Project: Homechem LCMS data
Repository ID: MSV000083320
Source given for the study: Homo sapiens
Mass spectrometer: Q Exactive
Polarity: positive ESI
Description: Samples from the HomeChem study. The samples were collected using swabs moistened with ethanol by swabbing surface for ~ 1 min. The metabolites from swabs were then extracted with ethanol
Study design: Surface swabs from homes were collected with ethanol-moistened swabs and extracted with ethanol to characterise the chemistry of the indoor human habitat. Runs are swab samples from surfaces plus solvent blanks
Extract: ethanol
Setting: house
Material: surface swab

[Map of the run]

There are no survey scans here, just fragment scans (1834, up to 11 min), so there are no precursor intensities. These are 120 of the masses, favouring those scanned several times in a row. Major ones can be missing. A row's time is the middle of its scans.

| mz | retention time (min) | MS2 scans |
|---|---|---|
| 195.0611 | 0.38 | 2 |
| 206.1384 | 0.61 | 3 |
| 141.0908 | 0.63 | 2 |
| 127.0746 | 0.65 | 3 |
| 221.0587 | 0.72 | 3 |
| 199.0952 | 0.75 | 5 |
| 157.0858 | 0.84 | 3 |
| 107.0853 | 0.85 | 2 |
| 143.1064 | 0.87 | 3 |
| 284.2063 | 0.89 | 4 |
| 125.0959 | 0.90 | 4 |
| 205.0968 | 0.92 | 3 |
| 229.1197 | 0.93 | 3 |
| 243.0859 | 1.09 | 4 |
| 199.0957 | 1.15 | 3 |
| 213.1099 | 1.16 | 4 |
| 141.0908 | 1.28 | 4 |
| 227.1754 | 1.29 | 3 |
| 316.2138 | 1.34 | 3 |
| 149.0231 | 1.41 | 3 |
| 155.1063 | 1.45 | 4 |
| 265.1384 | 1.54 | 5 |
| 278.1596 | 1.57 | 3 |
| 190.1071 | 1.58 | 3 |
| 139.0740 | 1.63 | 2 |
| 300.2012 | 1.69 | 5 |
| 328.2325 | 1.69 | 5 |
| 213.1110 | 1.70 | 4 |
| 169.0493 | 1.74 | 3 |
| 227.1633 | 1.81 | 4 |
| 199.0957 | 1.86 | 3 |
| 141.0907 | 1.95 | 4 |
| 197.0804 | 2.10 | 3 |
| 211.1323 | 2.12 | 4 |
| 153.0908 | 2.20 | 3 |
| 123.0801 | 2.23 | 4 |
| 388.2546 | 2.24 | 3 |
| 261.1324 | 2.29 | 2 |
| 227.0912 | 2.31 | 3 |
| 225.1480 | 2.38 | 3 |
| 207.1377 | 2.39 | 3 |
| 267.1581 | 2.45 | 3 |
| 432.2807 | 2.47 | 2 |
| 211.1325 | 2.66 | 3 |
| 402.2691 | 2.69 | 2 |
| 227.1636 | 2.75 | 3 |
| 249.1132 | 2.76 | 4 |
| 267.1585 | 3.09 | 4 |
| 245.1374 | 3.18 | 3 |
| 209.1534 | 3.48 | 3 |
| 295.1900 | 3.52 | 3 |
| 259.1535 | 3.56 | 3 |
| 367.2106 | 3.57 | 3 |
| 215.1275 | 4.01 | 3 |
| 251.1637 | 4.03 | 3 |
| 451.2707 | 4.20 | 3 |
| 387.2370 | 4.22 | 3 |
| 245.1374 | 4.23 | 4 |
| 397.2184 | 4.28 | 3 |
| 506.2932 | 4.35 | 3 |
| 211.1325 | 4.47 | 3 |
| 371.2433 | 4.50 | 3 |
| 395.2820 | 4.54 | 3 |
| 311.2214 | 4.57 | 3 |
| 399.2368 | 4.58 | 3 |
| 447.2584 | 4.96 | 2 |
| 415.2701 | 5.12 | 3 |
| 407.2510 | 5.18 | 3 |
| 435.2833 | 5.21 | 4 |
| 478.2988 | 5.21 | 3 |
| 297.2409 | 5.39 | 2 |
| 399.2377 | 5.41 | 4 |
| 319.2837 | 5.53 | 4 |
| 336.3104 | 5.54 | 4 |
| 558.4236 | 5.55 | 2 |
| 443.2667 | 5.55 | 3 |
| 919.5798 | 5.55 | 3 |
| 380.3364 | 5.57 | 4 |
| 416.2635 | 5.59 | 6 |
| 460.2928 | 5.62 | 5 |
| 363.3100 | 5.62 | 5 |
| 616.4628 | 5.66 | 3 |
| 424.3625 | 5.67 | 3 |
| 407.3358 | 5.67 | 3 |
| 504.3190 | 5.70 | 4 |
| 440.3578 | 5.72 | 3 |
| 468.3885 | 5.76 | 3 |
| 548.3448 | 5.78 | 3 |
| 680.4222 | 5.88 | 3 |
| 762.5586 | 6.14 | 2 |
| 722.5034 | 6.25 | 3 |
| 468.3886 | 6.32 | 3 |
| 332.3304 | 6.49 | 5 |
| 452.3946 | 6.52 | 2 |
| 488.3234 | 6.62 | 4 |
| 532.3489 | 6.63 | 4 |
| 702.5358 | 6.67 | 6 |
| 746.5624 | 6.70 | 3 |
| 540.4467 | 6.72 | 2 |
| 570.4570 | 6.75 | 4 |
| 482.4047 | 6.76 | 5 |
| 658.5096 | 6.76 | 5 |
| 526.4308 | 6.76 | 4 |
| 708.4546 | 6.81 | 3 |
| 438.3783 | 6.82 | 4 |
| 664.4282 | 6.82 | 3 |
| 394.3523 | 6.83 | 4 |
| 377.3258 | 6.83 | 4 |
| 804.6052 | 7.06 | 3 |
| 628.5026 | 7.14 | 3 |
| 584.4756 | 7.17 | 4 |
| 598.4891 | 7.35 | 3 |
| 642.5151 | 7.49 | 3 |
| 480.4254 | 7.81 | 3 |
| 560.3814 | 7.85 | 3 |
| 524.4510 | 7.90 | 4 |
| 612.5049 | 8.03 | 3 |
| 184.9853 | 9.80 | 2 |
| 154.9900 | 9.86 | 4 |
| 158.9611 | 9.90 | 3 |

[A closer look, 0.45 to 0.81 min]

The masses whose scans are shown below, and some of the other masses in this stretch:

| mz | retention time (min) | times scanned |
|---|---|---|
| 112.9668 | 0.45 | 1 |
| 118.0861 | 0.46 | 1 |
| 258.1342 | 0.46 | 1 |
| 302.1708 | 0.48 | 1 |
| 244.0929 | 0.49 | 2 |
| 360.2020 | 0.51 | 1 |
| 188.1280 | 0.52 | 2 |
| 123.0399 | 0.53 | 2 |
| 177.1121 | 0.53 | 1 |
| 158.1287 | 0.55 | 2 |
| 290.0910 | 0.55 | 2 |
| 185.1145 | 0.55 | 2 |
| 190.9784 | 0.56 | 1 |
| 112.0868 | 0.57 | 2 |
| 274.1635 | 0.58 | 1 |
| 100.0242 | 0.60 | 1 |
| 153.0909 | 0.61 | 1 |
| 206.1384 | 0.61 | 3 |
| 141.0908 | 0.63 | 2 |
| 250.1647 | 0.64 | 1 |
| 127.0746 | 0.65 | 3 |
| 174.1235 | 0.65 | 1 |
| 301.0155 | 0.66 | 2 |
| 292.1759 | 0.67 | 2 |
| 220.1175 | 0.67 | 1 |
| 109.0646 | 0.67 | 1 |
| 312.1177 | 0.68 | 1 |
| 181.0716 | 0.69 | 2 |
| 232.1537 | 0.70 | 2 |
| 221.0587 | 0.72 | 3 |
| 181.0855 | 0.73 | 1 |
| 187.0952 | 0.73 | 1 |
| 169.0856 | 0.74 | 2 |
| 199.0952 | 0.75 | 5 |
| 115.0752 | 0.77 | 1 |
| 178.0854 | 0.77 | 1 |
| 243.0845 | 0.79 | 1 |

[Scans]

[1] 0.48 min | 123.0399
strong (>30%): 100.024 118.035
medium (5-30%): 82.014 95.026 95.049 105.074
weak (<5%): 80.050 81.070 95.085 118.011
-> Likely magnesium adduct ion: MgC4H7N2O+. (p = 0.92)

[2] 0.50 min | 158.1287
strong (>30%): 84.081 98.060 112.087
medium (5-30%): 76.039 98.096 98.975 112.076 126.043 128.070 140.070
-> Tentative composition C7H16N3O+. (p = 0.81).
Peak formulas, by exact mass: m/z 112.087 C5H10N3+ | m/z 112.076 C6H10NO+ | m/z 98.096 C6H12N+ | m/z 98.060 C5H8NO+ | m/z 84.081 C5H10N+

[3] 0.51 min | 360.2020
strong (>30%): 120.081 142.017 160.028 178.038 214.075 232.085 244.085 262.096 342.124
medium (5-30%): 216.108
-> By mass alone: 120.081 C8H10N+. Possible markers: 120.081 (phenylalanine immonium).

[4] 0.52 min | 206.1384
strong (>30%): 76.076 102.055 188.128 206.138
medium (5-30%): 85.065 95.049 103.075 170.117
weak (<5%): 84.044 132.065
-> Level 2: Dexpanthenol | C9H19NO4 | [M+H]+ | CC(C)(CO)C(O)C(=O)NCCCO.
Peak formulas, by exact mass: m/z 206.138 C9H20NO4+ (precursor) | m/z 188.128 C9H18NO3+ | m/z 170.117 C9H16NO2+ | m/z 103.075 C5H11O2+ (piece *C(O)C(C)(C)CO) | m/z 102.055 C4H8NO2+ (piece *C(=O)NCCCO) | m/z 95.049 C6H7O+ | m/z 85.065 C5H9O+ | m/z 84.044 C4H6NO+ | m/z 76.076 C3H10NO+

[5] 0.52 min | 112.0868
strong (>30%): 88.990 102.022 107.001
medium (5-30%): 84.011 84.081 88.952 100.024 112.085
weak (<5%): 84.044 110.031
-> Composition C5H10N3+; not identified further. Some main peaks are unassigned, so the spectrum may be mixed.

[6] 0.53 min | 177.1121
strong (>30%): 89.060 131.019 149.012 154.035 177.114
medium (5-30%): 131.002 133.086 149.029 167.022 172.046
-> Tentative composition C8H17O4+. Some main peaks are unassigned, so the spectrum may be mixed.

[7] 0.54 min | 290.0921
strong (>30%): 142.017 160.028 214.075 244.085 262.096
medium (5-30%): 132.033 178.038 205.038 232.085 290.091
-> Likely metal adduct ion. (p = 0.71)

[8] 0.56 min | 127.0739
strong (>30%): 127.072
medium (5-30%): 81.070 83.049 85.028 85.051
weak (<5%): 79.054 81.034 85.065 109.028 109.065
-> By mass alone: 109.065 C7H9O+, 85.065 C5H9O+, 85.028 C4H5O2+, 83.049 C5H7O+, 81.070 C6H9+, 81.034 C5H5O+, 79.054 C6H7+.

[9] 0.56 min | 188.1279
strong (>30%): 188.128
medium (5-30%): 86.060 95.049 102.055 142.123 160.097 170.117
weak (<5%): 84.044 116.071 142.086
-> Composition C9H18NO3+; not identified further. (p = 0.99).
Peak formulas, by exact mass: m/z 188.128 C9H18NO3+ (precursor) | m/z 170.117 C9H16NO2+ | m/z 160.097 C7H14NO3+ | m/z 142.123 C8H16NO+ | m/z 142.086 C7H12NO2+ | m/z 116.071 C5H10NO2+ | m/z 102.055 C4H8NO2+ | m/z 95.049 C6H7O+ | m/z 86.060 C4H8NO+ | m/z 84.044 C4H6NO+

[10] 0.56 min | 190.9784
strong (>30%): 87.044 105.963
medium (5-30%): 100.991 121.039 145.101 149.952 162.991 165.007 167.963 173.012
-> No annotation.

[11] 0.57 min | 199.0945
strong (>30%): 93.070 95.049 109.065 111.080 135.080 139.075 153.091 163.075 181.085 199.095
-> By mass alone: 153.091 C9H13O2+, 135.080 C9H11O+, 111.080 C7H11O+, 109.065 C7H9O+, 95.049 C6H7O+, 93.070 C7H9+.

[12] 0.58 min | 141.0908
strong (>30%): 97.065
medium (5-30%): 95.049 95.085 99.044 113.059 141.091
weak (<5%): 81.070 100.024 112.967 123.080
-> Composition C8H13O2+; not identified further. (p = 1.00).
Peak formulas, by exact mass: m/z 141.091 C8H13O2+ (precursor) | m/z 113.059 C6H9O2+ | m/z 99.044 C5H7O2+ | m/z 97.065 C6H9O+ | m/z 95.085 C7H11+ | m/z 95.049 C6H7O+

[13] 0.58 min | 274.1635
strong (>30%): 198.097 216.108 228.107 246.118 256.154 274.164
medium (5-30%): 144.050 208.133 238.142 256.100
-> Tentative composition C13H24NO5+. A better scan would help confirm this. Some main peaks are unassigned, so the spectrum may be mixed.

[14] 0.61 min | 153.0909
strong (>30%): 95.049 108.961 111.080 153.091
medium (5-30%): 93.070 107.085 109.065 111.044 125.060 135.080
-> Composition C9H13O2+; not identified further. (p = 1.00).
Peak formulas, by exact mass: m/z 153.091 C9H13O2+ (precursor) | m/z 135.080 C9H11O+ | m/z 125.060 C7H9O2+ | m/z 111.080 C7H11O+ | m/z 111.044 C6H7O2+ | m/z 109.065 C7H9O+ | m/z 107.085 C8H11+ | m/z 95.049 C6H7O+ | m/z 93.070 C7H9+

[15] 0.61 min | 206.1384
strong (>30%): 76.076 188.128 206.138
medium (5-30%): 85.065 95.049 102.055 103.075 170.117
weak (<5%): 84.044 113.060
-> [M+H]+, C9H19NO4, CC(C)(CO)C(O)C(=O)NCCCO, Dexpanthenol [level 2]. Compound class: Lipids and lipid-like molecules / Fatty Acyls.
Peak formulas, by exact mass: m/z 206.138 C9H20NO4+ (precursor) | m/z 188.128 C9H18NO3+ | m/z 170.117 C9H16NO2+ | m/z 113.060 C6H9O2+ | m/z 103.075 C5H11O2+ (piece *C(O)C(C)(C)CO) | m/z 102.055 C4H8NO2+ (piece *C(=O)NCCCO) | m/z 95.049 C6H7O+ | m/z 85.065 C5H9O+ | m/z 84.044 C4H6NO+ | m/z 76.076 C3H10NO+

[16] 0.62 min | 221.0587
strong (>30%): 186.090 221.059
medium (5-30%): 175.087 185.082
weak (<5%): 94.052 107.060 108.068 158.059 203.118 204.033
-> Ion C10H10ClN4+, likely [M+H]+ of C10H9ClN4; structure open. (p = 0.94).
Peak formulas, by exact mass: m/z 221.059 C10H10ClN4+ (precursor) | m/z 204.033 C10H7ClN3+ | m/z 186.090 C10H10N4+• | m/z 185.082 C10H9N4+ | m/z 107.060 C6H7N2+
Possible structures for C10H9ClN4 [M+H]+ (probability): 0.21 4-N-(5-chloropyrimidin-2-yl)benzene-1,4-diamine, Nc1ccc(Nc2ncc(Cl)cn2)cc1 | 0.09 Nc1ccc(Nc2nccc(Cl)n2)cc1 (in silico) | 0.04 4-N-(6-chloropyridazin-3-yl)benzene-1,4-diamine, Nc1ccc(Nc2ccc(Cl)nn2)cc1 | 0.66 something else

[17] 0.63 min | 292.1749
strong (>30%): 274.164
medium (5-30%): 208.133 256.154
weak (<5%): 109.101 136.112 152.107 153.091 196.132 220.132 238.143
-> Ion C13H26NO6+, likely [M+H]+ of C13H25NO6; structure open. (p = 0.92).
Peak formulas, by exact mass: m/z 274.164 C13H24NO5+ | m/z 256.154 C13H22NO4+ | m/z 238.143 C13H20NO3+ | m/z 208.133 C12H18NO2+

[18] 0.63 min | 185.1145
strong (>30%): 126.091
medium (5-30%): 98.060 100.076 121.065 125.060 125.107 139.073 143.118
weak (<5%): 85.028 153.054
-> Tentative composition C6H13N6O+. A better scan would help confirm this.

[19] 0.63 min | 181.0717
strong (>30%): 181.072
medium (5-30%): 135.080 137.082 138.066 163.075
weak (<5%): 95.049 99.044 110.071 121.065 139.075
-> Ion C7H9N4O2+, likely [M+H]+ of C7H8N4O2; structure open. (p = 0.96).
Peak formulas, by exact mass: m/z 181.072 C7H9N4O2+ (precursor) | m/z 138.066 C6H8N3O+ | m/z 137.082 C6H9N4+ | m/z 110.071 C5H8N3+ | m/z 99.044 C5H7O2+
Possible structures for C7H8N4O2 [M+H]+ (probability): 0.49 Theobromine, Cn1cnc2c1c(=O)[nH]c(=O)n2C | 0.03 7-methyl-6-methylidene-3,9-dihydropurine-2,8-dione, C=C1NC(=O)Nc2[nH]c(=O)n(C)c21 | 0.48 something else

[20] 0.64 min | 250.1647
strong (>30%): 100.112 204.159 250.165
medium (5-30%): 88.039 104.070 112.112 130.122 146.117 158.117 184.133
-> Ion C11H24NO5+, likely [M+H]+ of C11H23NO5; structure open. (p = 0.99). Class: Carboxylic acids and derivatives.
Peak formulas, by exact mass: m/z 250.165 C11H24NO5+ (precursor) | m/z 204.159 C10H22NO3+ | m/z 184.133 C10H18NO2+ | m/z 158.117 C8H16NO2+ | m/z 146.117 C7H16NO2+ | m/z 130.122 C7H16NO+ | m/z 112.112 C7H14N+ | m/z 104.070 C4H10NO2+ | m/z 100.112 C6H14N+ | m/z 88.039 C3H6NO2+
Possible structures for C11H23NO5 [M+H]+ (probability): 0.09 CCCCCC(NCC(O)C(O)CO)C(=O)O (in silico) | 0.03 CCCCCC(NC(CO)(CO)CO)C(=O)O (in silico) | 0.88 something else

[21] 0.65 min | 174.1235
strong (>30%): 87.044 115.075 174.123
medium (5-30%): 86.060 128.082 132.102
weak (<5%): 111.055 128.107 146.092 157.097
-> Ion C7H16N3O2+, likely [M+H]+ of C7H15N3O2; structure open. (p = 0.99). Class: Carboxylic acids and derivatives.
Peak formulas, by exact mass: m/z 174.123 C7H16N3O2+ (precursor) | m/z 132.102 C6H14NO2+ | m/z 128.082 C5H10N3O+ | m/z 115.075 C6H11O2+ | m/z 87.044 C4H7O2+ | m/z 86.060 C4H8NO+
Possible structures for C7H15N3O2 [M+H]+ (probability): 0.17 ethyl 4-(diaminomethylideneamino)butanoate, CCOC(=O)CCCNC(=N)N (in silico) | 0.83 something else

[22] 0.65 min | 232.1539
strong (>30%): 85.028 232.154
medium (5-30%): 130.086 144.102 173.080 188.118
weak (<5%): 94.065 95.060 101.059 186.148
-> Lipid: CAR 4:0 (C11H21NO4, [M+H]+).
Peak formulas, by exact mass: m/z 232.154 C11H22NO4+ (precursor) | m/z 173.080 C8H13O4+ | m/z 144.102 C7H14NO2+ | m/z 130.086 C6H12NO2+ | m/z 94.065 C6H8N+ | m/z 85.028 C4H5O2+

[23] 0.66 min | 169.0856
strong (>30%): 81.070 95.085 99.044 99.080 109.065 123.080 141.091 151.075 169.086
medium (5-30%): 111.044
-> Composition C9H13O3+; not identified further. May be an in-source fragment. (p = 1.00).
Peak formulas, by exact mass: m/z 169.086 C9H13O3+ (precursor) | m/z 151.075 C9H11O2+ | m/z 141.091 C8H13O2+ | m/z 123.080 C8H11O+ | m/z 111.044 C6H7O2+ | m/z 109.065 C7H9O+ | m/z 99.080 C6H11O+ | m/z 99.044 C5H7O2+ | m/z 95.085 C7H11+ | m/z 81.070 C6H9+

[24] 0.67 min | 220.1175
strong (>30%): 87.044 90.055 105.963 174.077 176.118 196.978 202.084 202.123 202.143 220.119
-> Ion C9H18NO5+, likely [M+H]+ of C9H17NO5; structure open.

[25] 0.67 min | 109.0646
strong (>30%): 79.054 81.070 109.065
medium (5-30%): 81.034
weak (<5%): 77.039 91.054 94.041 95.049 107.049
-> Composition C7H9O+; not identified further. (p = 1.00).
Peak formulas, by exact mass: m/z 109.065 C7H9O+ (precursor) | m/z 91.054 C7H7+ | m/z 81.070 C6H9+ | m/z 81.034 C5H5O+ | m/z 79.054 C6H7+

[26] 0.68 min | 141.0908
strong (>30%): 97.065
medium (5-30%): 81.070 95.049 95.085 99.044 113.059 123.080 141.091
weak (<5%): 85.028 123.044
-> Composition C8H13O2+; not identified further. (p = 1.00).
Peak formulas, by exact mass: m/z 141.091 C8H13O2+ (precursor) | m/z 123.080 C8H11O+ | m/z 113.059 C6H9O2+ | m/z 99.044 C5H7O2+ | m/z 97.065 C6H9O+ | m/z 95.085 C7H11+ | m/z 95.049 C6H7O+ | m/z 81.070 C6H9+

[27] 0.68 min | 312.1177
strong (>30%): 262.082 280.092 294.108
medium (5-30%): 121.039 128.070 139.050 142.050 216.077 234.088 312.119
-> Tentative composition C13H18N3O6+. (p = 0.63).
Peak formulas, by exact mass: m/z 312.119 C13H18N3O6+ (precursor) | m/z 294.108 C13H16N3O5+ | m/z 280.092 C12H14N3O5+ | m/z 262.082 C12H12N3O4+ | m/z 234.088 C11H12N3O3+ | m/z 216.077 C11H10N3O2+ | m/z 142.050 C6H8NO3+ | m/z 139.050 C6H7N2O2+ | m/z 128.070 C6H10NO2+ | m/z 121.039 C6H5N2O+

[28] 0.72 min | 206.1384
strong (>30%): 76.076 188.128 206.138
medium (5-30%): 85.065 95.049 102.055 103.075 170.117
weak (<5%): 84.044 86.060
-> Putatively Dexpanthenol (C9H19NO4, [M+H]+): CC(C)(CO)C(O)C(=O)NCCCO.
Peak formulas, by exact mass: m/z 206.138 C9H20NO4+ (precursor) | m/z 188.128 C9H18NO3+ | m/z 170.117 C9H16NO2+ | m/z 103.075 C5H11O2+ (piece *C(O)C(C)(C)CO) | m/z 102.055 C4H8NO2+ (piece *C(=O)NCCCO) | m/z 95.049 C6H7O+ | m/z 86.060 C4H8NO+ | m/z 85.065 C5H9O+ | m/z 84.044 C4H6NO+ | m/z 76.076 C3H10NO+

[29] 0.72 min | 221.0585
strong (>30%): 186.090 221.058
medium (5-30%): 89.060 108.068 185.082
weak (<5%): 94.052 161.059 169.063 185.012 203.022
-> Ion C10H10ClN4+, likely [M+H]+ of C10H9ClN4; structure open. (p = 0.94).
Peak formulas, by exact mass: m/z 221.058 C10H10ClN4+ (precursor) | m/z 186.090 C10H10N4+• | m/z 185.082 C10H9N4+ | m/z 108.068 C6H8N2+•
Possible structures for C10H9ClN4 [M+H]+ (probability): 0.29 4-N-(6-chloropyridazin-3-yl)benzene-1,4-diamine, Nc1ccc(Nc2ccc(Cl)nn2)cc1 | 0.04 4-N-(5-chloropyrimidin-2-yl)benzene-1,4-diamine, Nc1ccc(Nc2ncc(Cl)cn2)cc1 | 0.03 Nc1ccc(Nc2nccc(Cl)n2)cc1 (in silico) | 0.64 something else

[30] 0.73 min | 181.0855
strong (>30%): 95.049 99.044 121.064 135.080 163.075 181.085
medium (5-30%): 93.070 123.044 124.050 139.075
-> Composition C10H13O3+; not identified further. (p = 1.00).
Peak formulas, by exact mass: m/z 181.085 C10H13O3+ (precursor) | m/z 163.075 C10H11O2+ | m/z 139.075 C8H11O2+ | m/z 135.080 C9H11O+ | m/z 123.044 C7H7O2+ | m/z 121.064 C8H9O+ | m/z 99.044 C5H7O2+ | m/z 95.049 C6H7O+ | m/z 93.070 C7H9+

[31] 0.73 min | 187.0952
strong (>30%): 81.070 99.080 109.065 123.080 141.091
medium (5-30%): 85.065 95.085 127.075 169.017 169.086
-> Ion C9H15O4+, likely [M+H]+ of C9H14O4; structure open. (p = 0.95).
Peak formulas, by exact mass: m/z 169.086 C9H13O3+ | m/z 141.091 C8H13O2+ | m/z 127.075 C7H11O2+ | m/z 123.080 C8H11O+ | m/z 109.065 C7H9O+ | m/z 99.080 C6H11O+ | m/z 95.085 C7H11+ | m/z 85.065 C5H9O+ | m/z 81.070 C6H9+

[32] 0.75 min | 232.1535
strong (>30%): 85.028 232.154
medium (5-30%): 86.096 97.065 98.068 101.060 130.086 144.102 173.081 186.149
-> Lipid: CAR 4:0 (C11H21NO4, [M+H]+).
Peak formulas, by exact mass: m/z 232.154 C11H22NO4+ (precursor) | m/z 186.149 C10H20NO2+ | m/z 173.081 C8H13O4+ | m/z 144.102 C7H14NO2+ | m/z 130.086 C6H12NO2+ | m/z 101.060 C5H9O2+ | m/z 97.065 C6H9O+ | m/z 86.096 C5H12N+ | m/z 85.028 C4H5O2+

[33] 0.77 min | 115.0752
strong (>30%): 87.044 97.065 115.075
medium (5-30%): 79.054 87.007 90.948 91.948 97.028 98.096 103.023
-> Ion C6H11O2+, likely [M+H]+ of C6H10O2; structure open. (p = 0.97).
Peak formulas, by exact mass: m/z 115.075 C6H11O2+ (precursor) | m/z 97.065 C6H9O+ | m/z 87.044 C4H7O2+ | m/z 79.054 C6H7+
Possible structures for C6H10O2 [M+H]+ (probability): 0.07 3-hexenoic acid, CCC=CCC(=O)O | 0.06 Adipaldehyde, O=CCCCCC=O | 0.05 4-methyl-2-oxopentanal, CC(C)CC(=O)C=O | 0.05 2,3-hexanedione, CCCC(=O)C(C)=O | 0.04 Hexane-2,5-dione, CC(=O)CCC(C)=O | 0.73 something else

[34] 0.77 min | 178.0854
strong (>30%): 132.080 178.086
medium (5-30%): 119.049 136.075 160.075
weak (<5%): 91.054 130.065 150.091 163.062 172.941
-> Ion C10H12NO2+, likely [M+H]+ of C10H11NO2; structure open. (p = 0.78).
Peak formulas, by exact mass: m/z 178.086 C10H12NO2+ (precursor) | m/z 160.075 C10H10NO+ | m/z 150.091 C9H12NO+ | m/z 136.075 C8H10NO+ | m/z 132.080 C9H10N+ | m/z 130.065 C9H8N+ | m/z 119.049 C8H7O+ | m/z 91.054 C7H7+

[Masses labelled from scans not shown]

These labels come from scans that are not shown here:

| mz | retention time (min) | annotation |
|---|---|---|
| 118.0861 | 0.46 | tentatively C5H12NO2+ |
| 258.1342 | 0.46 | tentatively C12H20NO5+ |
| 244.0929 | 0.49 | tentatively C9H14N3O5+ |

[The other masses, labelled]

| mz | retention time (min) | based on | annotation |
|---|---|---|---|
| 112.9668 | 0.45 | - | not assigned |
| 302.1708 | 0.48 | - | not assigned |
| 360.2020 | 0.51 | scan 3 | not assigned |
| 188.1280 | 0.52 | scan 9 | C9H18NO3+ |
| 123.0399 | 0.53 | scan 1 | probably a magnesium adduct ion |
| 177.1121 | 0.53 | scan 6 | tentatively C8H17O4+ (the spectrum may be mixed) |
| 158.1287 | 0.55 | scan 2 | tentatively C7H16N3O+ |
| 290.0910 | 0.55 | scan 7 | probably a metal adduct ion |
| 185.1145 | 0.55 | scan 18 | tentatively C6H13N6O+ |
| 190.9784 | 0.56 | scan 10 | not assigned |
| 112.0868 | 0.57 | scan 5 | probably C5H10N3+ (the spectrum may be mixed) |
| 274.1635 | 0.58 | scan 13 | tentatively C13H24NO5+ (the spectrum may be mixed) |
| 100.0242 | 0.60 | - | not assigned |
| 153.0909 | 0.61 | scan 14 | C9H13O2+ |
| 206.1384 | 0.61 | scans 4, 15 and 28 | putatively Dexpanthenol, C9H19NO4 [M+H]+ |
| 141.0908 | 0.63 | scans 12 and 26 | C8H13O2+ |
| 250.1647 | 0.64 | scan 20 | probably C11H23NO5 [M+H]+ |
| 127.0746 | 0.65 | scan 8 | not assigned |
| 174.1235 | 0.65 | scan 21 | probably C7H15N3O2 [M+H]+ |
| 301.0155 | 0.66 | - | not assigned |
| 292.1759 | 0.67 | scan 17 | probably C13H25NO6 [M+H]+ |
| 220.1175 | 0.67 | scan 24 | probably C9H17NO5 [M+H]+ |
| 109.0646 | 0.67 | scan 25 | C7H9O+ |
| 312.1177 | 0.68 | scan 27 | tentatively C13H18N3O6+ |
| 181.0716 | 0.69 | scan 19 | probably C7H8N4O2 [M+H]+ |
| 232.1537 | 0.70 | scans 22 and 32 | CAR 4:0, C11H21NO4 [M+H]+ |
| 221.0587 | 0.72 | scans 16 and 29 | probably C10H9ClN4 [M+H]+ |
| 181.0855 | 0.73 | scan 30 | C10H13O3+ |
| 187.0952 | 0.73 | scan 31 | probably C9H14O4 [M+H]+ |
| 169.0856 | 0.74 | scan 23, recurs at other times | C9H13O3+ (perhaps background, or a peak's tail) |
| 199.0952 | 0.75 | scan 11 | not assigned |
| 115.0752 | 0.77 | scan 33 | probably C6H10O2 [M+H]+ |
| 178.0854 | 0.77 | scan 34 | probably C10H11NO2 [M+H]+ |
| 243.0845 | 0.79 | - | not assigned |